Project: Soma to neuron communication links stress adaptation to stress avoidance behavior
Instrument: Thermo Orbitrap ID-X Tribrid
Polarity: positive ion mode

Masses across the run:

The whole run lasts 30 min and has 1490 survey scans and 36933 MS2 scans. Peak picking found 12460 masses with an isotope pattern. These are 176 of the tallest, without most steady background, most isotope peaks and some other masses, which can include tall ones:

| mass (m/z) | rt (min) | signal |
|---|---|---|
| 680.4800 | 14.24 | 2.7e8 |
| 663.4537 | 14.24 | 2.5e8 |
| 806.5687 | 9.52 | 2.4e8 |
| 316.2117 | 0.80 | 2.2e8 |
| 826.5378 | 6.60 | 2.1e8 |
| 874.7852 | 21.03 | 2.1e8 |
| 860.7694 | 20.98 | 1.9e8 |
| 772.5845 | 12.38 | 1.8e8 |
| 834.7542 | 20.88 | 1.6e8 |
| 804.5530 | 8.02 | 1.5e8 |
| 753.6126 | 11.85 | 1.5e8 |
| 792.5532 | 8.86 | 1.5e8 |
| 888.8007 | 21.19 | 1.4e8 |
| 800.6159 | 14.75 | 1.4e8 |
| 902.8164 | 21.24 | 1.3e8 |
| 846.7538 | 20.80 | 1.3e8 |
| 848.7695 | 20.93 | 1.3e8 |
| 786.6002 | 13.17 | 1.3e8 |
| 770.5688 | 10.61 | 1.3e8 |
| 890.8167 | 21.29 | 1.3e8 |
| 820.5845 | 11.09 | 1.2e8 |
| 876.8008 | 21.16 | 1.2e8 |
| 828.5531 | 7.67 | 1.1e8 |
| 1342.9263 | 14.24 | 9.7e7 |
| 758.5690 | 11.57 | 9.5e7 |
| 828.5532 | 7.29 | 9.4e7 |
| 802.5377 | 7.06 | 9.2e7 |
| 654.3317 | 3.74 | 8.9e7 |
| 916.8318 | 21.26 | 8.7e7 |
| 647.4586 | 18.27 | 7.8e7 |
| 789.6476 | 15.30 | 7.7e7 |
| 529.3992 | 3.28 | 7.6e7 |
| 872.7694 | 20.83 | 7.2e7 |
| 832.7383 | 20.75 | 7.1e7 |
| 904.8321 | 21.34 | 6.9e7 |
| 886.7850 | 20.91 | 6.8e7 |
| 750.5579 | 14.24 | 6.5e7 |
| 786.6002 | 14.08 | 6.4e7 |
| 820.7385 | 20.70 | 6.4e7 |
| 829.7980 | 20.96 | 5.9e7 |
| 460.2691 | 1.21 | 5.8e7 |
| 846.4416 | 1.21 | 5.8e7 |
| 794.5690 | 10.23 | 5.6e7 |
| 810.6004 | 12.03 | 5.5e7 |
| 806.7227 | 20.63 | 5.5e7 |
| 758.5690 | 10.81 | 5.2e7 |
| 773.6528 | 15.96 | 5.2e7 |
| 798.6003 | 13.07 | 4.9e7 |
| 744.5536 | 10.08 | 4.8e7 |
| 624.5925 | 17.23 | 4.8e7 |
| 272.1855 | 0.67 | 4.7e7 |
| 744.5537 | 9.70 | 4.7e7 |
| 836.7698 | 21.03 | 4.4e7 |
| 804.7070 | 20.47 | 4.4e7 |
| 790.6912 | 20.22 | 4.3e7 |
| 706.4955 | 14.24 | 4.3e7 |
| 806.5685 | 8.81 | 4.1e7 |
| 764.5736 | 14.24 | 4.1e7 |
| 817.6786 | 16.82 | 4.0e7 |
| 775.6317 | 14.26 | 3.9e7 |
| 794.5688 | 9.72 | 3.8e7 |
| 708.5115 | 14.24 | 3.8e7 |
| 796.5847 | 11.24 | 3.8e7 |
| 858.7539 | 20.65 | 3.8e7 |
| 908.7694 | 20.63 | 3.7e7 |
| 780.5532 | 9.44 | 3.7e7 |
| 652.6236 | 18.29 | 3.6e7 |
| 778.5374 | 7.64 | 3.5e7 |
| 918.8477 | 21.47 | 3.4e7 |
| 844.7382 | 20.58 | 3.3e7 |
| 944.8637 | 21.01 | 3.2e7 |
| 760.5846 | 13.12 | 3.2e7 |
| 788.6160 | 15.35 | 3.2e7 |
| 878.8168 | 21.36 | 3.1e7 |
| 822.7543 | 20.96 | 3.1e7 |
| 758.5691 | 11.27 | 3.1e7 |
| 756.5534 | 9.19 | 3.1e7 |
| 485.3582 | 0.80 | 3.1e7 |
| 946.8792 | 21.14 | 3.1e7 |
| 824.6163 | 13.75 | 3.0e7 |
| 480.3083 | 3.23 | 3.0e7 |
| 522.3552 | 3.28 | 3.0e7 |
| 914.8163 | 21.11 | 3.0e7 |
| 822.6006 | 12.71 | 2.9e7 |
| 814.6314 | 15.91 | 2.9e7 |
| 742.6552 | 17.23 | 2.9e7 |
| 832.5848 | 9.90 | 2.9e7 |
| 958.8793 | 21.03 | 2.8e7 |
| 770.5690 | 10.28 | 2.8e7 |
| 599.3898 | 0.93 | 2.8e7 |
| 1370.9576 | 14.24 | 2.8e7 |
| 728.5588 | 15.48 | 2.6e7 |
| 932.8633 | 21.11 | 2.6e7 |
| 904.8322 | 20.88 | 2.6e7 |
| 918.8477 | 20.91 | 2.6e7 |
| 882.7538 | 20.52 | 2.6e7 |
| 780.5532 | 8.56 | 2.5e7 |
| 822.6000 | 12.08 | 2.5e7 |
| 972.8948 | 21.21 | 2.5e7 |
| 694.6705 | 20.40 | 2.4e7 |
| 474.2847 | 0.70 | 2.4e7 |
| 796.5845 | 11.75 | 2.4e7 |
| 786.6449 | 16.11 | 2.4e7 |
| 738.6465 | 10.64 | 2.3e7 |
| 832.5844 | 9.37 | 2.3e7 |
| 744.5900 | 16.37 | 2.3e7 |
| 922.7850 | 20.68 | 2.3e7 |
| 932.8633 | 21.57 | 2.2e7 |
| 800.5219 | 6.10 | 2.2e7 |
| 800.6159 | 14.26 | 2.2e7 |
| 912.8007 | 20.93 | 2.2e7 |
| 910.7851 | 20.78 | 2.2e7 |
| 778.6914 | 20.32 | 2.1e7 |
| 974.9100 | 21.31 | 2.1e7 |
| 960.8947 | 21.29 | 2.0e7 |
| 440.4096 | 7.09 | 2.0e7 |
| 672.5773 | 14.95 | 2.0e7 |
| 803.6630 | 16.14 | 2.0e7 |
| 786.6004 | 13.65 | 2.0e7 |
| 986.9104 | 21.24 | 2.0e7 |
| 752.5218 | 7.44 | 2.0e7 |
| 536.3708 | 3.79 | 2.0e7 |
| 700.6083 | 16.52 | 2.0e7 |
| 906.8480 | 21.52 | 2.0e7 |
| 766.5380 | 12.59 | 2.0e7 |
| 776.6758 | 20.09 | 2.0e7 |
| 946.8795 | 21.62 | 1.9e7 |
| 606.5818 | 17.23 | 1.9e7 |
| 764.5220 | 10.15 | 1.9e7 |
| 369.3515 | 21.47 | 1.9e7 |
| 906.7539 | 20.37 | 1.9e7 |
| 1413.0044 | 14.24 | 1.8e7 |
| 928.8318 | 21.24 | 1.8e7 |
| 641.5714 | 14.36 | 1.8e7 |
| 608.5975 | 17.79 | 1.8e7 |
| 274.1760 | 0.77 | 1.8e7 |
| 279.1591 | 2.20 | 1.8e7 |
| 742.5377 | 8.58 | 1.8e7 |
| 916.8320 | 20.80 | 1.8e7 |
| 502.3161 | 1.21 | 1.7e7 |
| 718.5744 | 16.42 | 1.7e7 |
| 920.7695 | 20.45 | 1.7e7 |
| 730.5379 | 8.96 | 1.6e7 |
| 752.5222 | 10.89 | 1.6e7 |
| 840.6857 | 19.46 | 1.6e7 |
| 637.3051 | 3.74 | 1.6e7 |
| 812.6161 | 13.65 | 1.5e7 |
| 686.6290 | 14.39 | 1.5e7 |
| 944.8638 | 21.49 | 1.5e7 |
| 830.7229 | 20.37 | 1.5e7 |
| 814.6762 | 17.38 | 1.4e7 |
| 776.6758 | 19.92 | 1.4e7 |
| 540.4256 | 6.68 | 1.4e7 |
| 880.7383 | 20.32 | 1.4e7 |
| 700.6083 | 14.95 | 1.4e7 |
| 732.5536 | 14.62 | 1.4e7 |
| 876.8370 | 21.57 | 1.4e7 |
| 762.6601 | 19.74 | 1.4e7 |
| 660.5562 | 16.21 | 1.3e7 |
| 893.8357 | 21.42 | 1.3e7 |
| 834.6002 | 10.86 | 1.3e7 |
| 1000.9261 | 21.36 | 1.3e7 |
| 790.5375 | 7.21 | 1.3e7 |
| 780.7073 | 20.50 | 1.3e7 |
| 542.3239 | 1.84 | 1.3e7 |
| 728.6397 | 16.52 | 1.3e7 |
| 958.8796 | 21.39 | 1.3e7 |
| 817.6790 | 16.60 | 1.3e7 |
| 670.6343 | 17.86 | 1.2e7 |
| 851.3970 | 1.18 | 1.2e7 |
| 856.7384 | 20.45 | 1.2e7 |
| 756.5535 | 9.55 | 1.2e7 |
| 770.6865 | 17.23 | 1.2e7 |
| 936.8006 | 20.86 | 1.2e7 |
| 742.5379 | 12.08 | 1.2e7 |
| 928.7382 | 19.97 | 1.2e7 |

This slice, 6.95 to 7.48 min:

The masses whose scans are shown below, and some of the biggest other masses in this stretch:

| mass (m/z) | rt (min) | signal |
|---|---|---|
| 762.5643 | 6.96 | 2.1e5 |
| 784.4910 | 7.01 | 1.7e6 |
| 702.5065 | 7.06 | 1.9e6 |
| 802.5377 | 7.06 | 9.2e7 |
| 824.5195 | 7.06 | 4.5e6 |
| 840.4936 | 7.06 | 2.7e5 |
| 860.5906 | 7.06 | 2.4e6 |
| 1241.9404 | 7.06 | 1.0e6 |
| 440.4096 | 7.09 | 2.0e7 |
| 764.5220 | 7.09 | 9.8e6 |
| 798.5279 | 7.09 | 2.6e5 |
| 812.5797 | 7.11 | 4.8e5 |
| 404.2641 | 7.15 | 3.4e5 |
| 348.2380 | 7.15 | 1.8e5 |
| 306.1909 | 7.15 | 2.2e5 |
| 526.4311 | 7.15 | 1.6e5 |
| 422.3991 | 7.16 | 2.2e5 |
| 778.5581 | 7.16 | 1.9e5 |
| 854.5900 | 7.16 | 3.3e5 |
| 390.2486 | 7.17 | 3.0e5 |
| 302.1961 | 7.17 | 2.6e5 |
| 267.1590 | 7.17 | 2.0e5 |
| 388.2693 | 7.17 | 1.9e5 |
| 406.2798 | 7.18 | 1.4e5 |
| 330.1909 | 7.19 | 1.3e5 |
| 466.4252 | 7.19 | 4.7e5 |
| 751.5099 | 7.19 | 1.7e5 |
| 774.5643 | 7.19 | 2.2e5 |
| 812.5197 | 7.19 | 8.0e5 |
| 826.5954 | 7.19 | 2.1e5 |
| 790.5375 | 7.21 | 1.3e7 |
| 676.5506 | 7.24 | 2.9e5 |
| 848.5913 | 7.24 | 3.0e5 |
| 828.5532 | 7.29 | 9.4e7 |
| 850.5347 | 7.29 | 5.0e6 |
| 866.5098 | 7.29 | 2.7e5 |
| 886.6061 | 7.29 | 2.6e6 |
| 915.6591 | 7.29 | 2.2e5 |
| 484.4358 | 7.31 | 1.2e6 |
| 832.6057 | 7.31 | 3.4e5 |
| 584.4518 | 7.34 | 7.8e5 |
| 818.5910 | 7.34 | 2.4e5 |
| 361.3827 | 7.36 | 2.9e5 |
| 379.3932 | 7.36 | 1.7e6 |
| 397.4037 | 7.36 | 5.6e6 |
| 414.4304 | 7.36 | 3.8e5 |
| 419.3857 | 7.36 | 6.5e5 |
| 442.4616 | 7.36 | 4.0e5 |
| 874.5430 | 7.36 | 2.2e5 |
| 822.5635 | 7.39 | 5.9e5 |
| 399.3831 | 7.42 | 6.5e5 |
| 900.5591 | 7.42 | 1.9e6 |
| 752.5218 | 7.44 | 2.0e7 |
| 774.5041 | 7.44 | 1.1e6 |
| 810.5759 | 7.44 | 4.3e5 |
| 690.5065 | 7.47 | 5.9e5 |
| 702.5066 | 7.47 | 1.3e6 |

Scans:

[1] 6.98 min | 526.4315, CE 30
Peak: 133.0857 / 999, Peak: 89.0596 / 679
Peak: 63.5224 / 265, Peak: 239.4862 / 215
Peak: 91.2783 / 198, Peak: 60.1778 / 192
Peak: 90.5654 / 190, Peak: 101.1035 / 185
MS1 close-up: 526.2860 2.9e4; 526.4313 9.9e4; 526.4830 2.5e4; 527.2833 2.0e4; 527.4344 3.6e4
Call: C27H60NO8+; most likely C27H56O8 as [M+NH4]+. No structure assigned. This scan alone may not settle the call.
Candidates for C27H56O8 [M+NH4]+, with the chance of each:
- CCCCCCCCCCCCCOCCOCCOCCOCCOCCOCCOCCO 21%
- CCCCCCCCCCCC(C)OCCOCCOCCOCCOCCOCCOCCO (in silico) 5%
- not listed 74%

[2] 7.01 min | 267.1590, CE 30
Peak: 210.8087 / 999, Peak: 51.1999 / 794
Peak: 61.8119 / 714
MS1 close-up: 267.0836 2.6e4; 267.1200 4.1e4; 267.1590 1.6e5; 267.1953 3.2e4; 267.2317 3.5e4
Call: Ion formula probably C15H23O4+. This scan alone may not settle the call. Much of the strong signal is not assigned to this ion. The spectrum may be mixed.

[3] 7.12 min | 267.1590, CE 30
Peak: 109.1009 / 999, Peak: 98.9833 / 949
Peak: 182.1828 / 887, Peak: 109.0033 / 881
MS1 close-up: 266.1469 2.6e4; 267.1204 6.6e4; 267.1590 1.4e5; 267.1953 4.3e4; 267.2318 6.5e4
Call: Ion formula probably C15H23O4+. Much of the strong signal is not assigned to this ion. The spectrum may be mixed.

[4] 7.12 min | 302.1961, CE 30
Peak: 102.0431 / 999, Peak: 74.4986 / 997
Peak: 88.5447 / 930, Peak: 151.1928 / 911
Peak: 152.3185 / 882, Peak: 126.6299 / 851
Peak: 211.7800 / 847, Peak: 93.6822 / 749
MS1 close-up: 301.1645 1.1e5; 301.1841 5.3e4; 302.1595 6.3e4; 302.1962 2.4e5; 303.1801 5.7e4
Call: Ion formula probably C15H28NO5+. This scan alone may not settle the call. Much of the strong signal is not assigned to this ion.

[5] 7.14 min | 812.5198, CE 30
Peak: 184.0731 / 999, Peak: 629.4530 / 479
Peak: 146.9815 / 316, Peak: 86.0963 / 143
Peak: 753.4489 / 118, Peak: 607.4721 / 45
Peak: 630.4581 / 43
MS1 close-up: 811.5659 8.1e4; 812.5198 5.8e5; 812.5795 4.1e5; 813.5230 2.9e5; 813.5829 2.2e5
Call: Ion formula C45H76NNaO8P+; adduct and structure open.
Peak assignments:
- 86.0963 C5H12N+
- 146.9815 C2H5NaO4P+
- 607.4721 C40H63O4+

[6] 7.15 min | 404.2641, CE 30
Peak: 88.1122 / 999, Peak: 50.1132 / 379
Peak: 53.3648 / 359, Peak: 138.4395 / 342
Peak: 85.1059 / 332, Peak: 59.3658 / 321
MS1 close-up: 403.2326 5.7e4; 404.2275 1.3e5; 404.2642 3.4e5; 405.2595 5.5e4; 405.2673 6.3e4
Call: Ion formula probably C20H38NO7+. This scan alone may not settle the call. Much of the strong signal is not assigned to this ion.

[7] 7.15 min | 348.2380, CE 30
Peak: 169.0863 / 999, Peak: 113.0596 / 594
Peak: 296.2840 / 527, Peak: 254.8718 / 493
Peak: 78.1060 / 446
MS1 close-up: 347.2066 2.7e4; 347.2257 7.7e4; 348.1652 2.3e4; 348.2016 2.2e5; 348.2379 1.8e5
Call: Ion formula probably C17H34NO6+. The spectrum may be mixed.
Peak assignments:
- 113.0596 C6H9O2+
- 169.0863 C9H13O3+

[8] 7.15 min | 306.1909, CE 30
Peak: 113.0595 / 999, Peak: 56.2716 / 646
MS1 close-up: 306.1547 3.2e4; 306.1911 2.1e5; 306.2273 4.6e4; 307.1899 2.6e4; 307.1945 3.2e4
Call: Ion formula probably C14H28NO6+. This scan alone may not settle the call.
Peak assignments:
- 113.0595 C6H9O2+

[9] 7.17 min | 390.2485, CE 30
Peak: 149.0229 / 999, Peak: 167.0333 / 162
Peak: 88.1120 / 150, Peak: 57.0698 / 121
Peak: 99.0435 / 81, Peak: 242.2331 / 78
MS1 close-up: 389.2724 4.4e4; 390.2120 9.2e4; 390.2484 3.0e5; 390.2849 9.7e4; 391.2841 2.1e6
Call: Small ions: 167.0333 C8H7O4+, 99.0435 C5H7O2+, 88.1120 C5H14N+, 57.0698 C4H9+. No formula scored well. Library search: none.

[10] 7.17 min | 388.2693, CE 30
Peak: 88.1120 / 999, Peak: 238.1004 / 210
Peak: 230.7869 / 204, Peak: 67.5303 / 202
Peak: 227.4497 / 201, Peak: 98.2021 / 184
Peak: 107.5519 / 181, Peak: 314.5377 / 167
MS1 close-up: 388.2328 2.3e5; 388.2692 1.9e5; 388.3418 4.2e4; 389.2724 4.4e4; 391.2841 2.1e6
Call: Ion formula probably C20H38NO6+. This scan alone may not settle the call. Much of the strong signal is not assigned to this ion. The spectrum may be mixed.

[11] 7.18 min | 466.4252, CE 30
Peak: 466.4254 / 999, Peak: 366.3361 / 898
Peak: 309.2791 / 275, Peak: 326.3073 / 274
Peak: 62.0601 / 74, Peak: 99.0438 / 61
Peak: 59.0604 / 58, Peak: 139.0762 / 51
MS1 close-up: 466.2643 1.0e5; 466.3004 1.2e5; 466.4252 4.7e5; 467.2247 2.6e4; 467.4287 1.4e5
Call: C29H56NO3+; most likely C29H55NO3 as [M+H]+. No structure assigned.
Peak assignments:
- 62.0601 C2H8NO+
- 99.0438 C5H7O2+
- 309.2791 C20H37O2+
- 366.3361 C23H44NO2+
- 466.4254 precursor
Candidates for C29H55NO3 [M+H]+, with the chance of each:
- CCCCCCCCC=CCCCCCCCC(=O)OCCN1C(C)(C)CC(O)CC1(C)C (in silico) 12%
- not listed 88%

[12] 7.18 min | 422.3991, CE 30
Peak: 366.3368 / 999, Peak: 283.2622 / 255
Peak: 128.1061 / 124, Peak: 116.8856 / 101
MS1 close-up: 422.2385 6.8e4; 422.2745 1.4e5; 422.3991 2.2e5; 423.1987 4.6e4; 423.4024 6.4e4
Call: Ion formula probably C27H52NO2+. This scan alone may not settle the call. The spectrum may be mixed.
Peak assignments:
- 128.1061 C7H14NO+
- 283.2622 C18H35O2+
- 366.3368 C23H44NO2+ (C4H8 lost)

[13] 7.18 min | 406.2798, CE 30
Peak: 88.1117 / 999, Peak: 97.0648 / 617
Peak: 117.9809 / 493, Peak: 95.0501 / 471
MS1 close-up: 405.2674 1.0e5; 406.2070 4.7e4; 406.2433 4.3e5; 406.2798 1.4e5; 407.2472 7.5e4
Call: Ion formula probably C20H40NO7+. This ion alone may not settle the call. The spectrum may be mixed.
Peak assignments:
- 88.1117 C5H14N+
- 97.0648 C6H9O+

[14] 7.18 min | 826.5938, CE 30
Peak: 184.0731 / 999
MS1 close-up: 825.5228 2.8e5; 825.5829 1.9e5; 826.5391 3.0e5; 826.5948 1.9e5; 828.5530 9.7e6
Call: Ion formula probably C46H85NO9P+. The spectrum may be mixed.
Peak assignments:
- 184.0731 C5H15NO4P+

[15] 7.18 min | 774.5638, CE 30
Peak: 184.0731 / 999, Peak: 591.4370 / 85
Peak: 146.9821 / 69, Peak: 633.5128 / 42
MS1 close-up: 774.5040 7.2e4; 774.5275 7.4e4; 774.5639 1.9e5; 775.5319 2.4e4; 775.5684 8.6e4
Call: C42H81NO9P+; most likely C42H80NO9P as [M+H]+. No structure assigned. Likely class: Glycerophospholipids.
Peak assignments:
- 184.0731 C5H15NO4P+
- 591.4370 C32H64O7P+

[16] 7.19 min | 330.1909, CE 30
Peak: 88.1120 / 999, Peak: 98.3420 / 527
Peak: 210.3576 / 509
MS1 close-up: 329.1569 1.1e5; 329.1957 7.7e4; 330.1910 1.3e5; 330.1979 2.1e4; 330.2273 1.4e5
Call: Ion formula probably C16H28NO6+. This scan alone may not settle the call. Much of the strong signal is not assigned to this ion. The spectrum may be mixed.

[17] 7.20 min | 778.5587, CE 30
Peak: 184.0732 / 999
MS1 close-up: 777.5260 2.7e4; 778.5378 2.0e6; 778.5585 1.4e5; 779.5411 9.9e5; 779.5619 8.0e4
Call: C41H81NO10P+; most likely C41H80NO10P as [M+H]+. No structure assigned. Likely class: Glycerophospholipids. The spectrum may be mixed.
Peak assignments:
- 184.0732 C5H15NO4P+

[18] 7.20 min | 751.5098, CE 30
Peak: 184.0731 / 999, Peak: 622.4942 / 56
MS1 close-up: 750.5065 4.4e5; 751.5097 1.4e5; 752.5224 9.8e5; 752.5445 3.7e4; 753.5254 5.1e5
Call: Probably PC 34:6, C42H72NO8P, as [M+H]+. What was isolated is the M+1 isotope of that ion.

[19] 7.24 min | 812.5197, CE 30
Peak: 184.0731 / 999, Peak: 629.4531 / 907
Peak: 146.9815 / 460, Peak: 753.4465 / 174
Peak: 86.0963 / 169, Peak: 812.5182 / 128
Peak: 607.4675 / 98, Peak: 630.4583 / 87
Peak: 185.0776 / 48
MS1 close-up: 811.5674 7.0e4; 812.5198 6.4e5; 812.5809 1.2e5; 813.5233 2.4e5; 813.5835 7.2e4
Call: Appears at about the same time as scan 15, and together they fit one molecule, C42H80NO9P, as [M+H]+ there and [M+K]+ here. Without that clue: Ion formula C45H76NNaO8P+; adduct and structure open.
Peak assignments:
- 86.0963 C5H12N+
- 146.9815 C2H5NaO4P+
- 753.4465 C42H67NaO8P+ (C3H9N lost)
- 812.5182 precursor

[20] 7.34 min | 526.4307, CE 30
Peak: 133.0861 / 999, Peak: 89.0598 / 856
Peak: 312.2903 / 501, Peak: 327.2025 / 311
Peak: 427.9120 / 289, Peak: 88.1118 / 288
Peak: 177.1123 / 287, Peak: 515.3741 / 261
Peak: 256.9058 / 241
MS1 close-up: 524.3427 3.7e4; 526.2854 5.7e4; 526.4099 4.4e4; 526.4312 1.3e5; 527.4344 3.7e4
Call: Ion formula C27H60NO8+; adduct and structure open.

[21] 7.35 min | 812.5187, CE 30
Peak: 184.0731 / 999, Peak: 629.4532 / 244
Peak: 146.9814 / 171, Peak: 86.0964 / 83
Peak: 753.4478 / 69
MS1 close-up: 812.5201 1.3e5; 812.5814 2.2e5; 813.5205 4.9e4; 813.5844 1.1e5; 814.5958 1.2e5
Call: Comes out with scan 15, and the two masses fit one molecule, C42H80NO9P, as [M+H]+ there and [M+K]+ here. Without that clue: Ion formula C45H76NNaO8P+; adduct and structure open.
Peak assignments:
- 86.0964 C5H12N+
- 146.9814 C2H5NaO4P+

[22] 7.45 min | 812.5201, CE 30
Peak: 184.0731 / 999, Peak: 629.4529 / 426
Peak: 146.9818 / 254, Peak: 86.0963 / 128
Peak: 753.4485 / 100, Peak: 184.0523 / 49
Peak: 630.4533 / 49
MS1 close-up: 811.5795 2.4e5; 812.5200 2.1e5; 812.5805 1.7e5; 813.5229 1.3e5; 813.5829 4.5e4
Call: This mass peaks at the same time as that of scan 15, and the two masses fit one molecule, C42H80NO9P, as [M+H]+ there and [M+K]+ here. Going by this scan only: Ion formula C45H76NNaO8P+; adduct and structure open. Likely class: Glycerophospholipids.
Peak assignments:
- 86.0963 C5H12N+
- 146.9818 C2H5NaO4P+

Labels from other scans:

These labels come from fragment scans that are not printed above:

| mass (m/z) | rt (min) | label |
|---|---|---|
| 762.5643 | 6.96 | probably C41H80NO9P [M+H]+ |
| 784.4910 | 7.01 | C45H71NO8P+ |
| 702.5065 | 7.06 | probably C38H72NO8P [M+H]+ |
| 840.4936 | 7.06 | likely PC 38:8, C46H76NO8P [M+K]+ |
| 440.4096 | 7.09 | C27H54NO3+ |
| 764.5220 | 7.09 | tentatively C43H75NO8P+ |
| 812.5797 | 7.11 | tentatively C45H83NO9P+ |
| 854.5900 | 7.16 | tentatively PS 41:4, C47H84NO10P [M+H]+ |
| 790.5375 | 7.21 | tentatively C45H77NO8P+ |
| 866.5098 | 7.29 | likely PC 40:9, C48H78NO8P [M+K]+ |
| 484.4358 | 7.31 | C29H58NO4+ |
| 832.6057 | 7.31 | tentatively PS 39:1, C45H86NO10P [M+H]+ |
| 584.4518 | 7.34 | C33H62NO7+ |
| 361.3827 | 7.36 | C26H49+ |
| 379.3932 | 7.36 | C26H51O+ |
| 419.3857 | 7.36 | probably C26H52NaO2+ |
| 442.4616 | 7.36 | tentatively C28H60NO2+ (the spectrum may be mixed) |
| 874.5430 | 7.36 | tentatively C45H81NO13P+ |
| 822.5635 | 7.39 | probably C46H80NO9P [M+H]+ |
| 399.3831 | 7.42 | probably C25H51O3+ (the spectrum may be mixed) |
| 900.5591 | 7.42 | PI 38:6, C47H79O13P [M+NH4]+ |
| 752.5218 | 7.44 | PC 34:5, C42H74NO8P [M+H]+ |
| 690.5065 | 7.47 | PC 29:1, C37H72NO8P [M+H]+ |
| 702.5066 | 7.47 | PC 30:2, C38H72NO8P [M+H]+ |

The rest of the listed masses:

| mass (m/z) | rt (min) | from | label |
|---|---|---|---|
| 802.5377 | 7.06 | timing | probably [M+H]+ of the molecule that gives 840.4936 (likely PC 38:8) |
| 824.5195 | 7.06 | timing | probably [M+Na]+ of the molecule that gives 840.4936 (likely PC 38:8) |
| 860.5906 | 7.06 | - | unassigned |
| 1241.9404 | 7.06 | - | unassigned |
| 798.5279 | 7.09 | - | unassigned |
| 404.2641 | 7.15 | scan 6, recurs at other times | tentatively C20H38NO7+ (the spectrum may be mixed) (perhaps background, or a peak's tail) |
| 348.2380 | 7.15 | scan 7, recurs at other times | tentatively C17H34NO6+ (the spectrum may be mixed) (perhaps background, or a peak's tail) |
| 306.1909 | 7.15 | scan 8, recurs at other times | tentatively C14H28NO6+ (perhaps background, or a peak's tail) |
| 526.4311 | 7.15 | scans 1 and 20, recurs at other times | probably C27H56O8 [M+NH4]+ (perhaps background, or a peak's tail) |
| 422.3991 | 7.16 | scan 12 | tentatively C27H52NO2+ (the spectrum may be mixed) |
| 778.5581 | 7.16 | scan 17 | probably C41H80NO10P [M+H]+ (the spectrum may be mixed) |
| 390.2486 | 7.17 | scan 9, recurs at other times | unassigned (perhaps background, or a peak's tail) |
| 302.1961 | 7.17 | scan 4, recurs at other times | tentatively C15H28NO5+ (the spectrum may be mixed) (perhaps background, or a peak's tail) |
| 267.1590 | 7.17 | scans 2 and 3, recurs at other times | tentatively C15H23O4+ (the spectrum may be mixed) (perhaps background, or a peak's tail) |
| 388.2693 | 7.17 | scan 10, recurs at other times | tentatively C20H38NO6+ (the spectrum may be mixed) (perhaps background, or a peak's tail) |
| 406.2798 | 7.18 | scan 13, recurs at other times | tentatively C20H40NO7+ (the spectrum may be mixed) (perhaps background, or a peak's tail) |
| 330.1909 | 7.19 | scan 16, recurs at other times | tentatively C16H28NO6+ (the spectrum may be mixed) (perhaps background, or a peak's tail) |
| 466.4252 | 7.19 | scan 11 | probably C29H55NO3 [M+H]+ |
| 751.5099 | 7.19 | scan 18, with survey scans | probably an isotope peak of 750.5066 |
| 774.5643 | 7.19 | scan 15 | probably C42H80NO9P [M+H]+ |
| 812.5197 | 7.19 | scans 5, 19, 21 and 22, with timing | C45H76NNaO8P+, though it may just be [M+K]+ of the molecule that gives 774.5643 (C42H80NO9P) |
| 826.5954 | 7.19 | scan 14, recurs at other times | tentatively C46H85NO9P+ (the spectrum may be mixed) (perhaps background, or a peak's tail) |
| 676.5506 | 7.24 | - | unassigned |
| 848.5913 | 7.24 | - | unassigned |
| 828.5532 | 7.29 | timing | probably [M+H]+ of the molecule that gives 866.5098 (likely PC 40:9) |
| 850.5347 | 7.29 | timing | probably [M+Na]+ of the molecule that gives 866.5098 (likely PC 40:9) |
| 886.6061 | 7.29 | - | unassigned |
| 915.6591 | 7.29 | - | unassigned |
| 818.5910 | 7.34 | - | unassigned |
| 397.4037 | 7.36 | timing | probably [M+H]+ of the molecule that gives 419.3857 (C26H52O2) |
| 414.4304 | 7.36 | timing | probably [M+NH4]+ of the molecule that gives 419.3857 (C26H52O2) |
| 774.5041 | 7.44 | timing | probably [M+Na]+ of the molecule that gives 752.5218 (PC 34:5) |
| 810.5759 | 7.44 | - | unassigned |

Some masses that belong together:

- At 7.06 min, 3 masses probably come from one molecule, likely PC 38:8 (C46H76NO8P): 840.4936 [M+K]+, 802.5377 [M+H]+ and 824.5195 [M+Na]+.
- At 7.29 min, 3 masses probably come from one molecule, likely PC 40:9 (C48H78NO8P): 866.5098 [M+K]+, 828.5532 [M+H]+ and 850.5347 [M+Na]+.
- At 7.36 min, 3 masses probably come from one molecule, C26H52O2: 419.3857 [M+Na]+, 397.4037 [M+H]+ and 414.4304 [M+NH4]+.
- At 7.44 min, 2 masses probably come from one molecule, PC 34:5 (C42H74NO8P): 752.5218 [M+H]+ and 774.5041 [M+Na]+.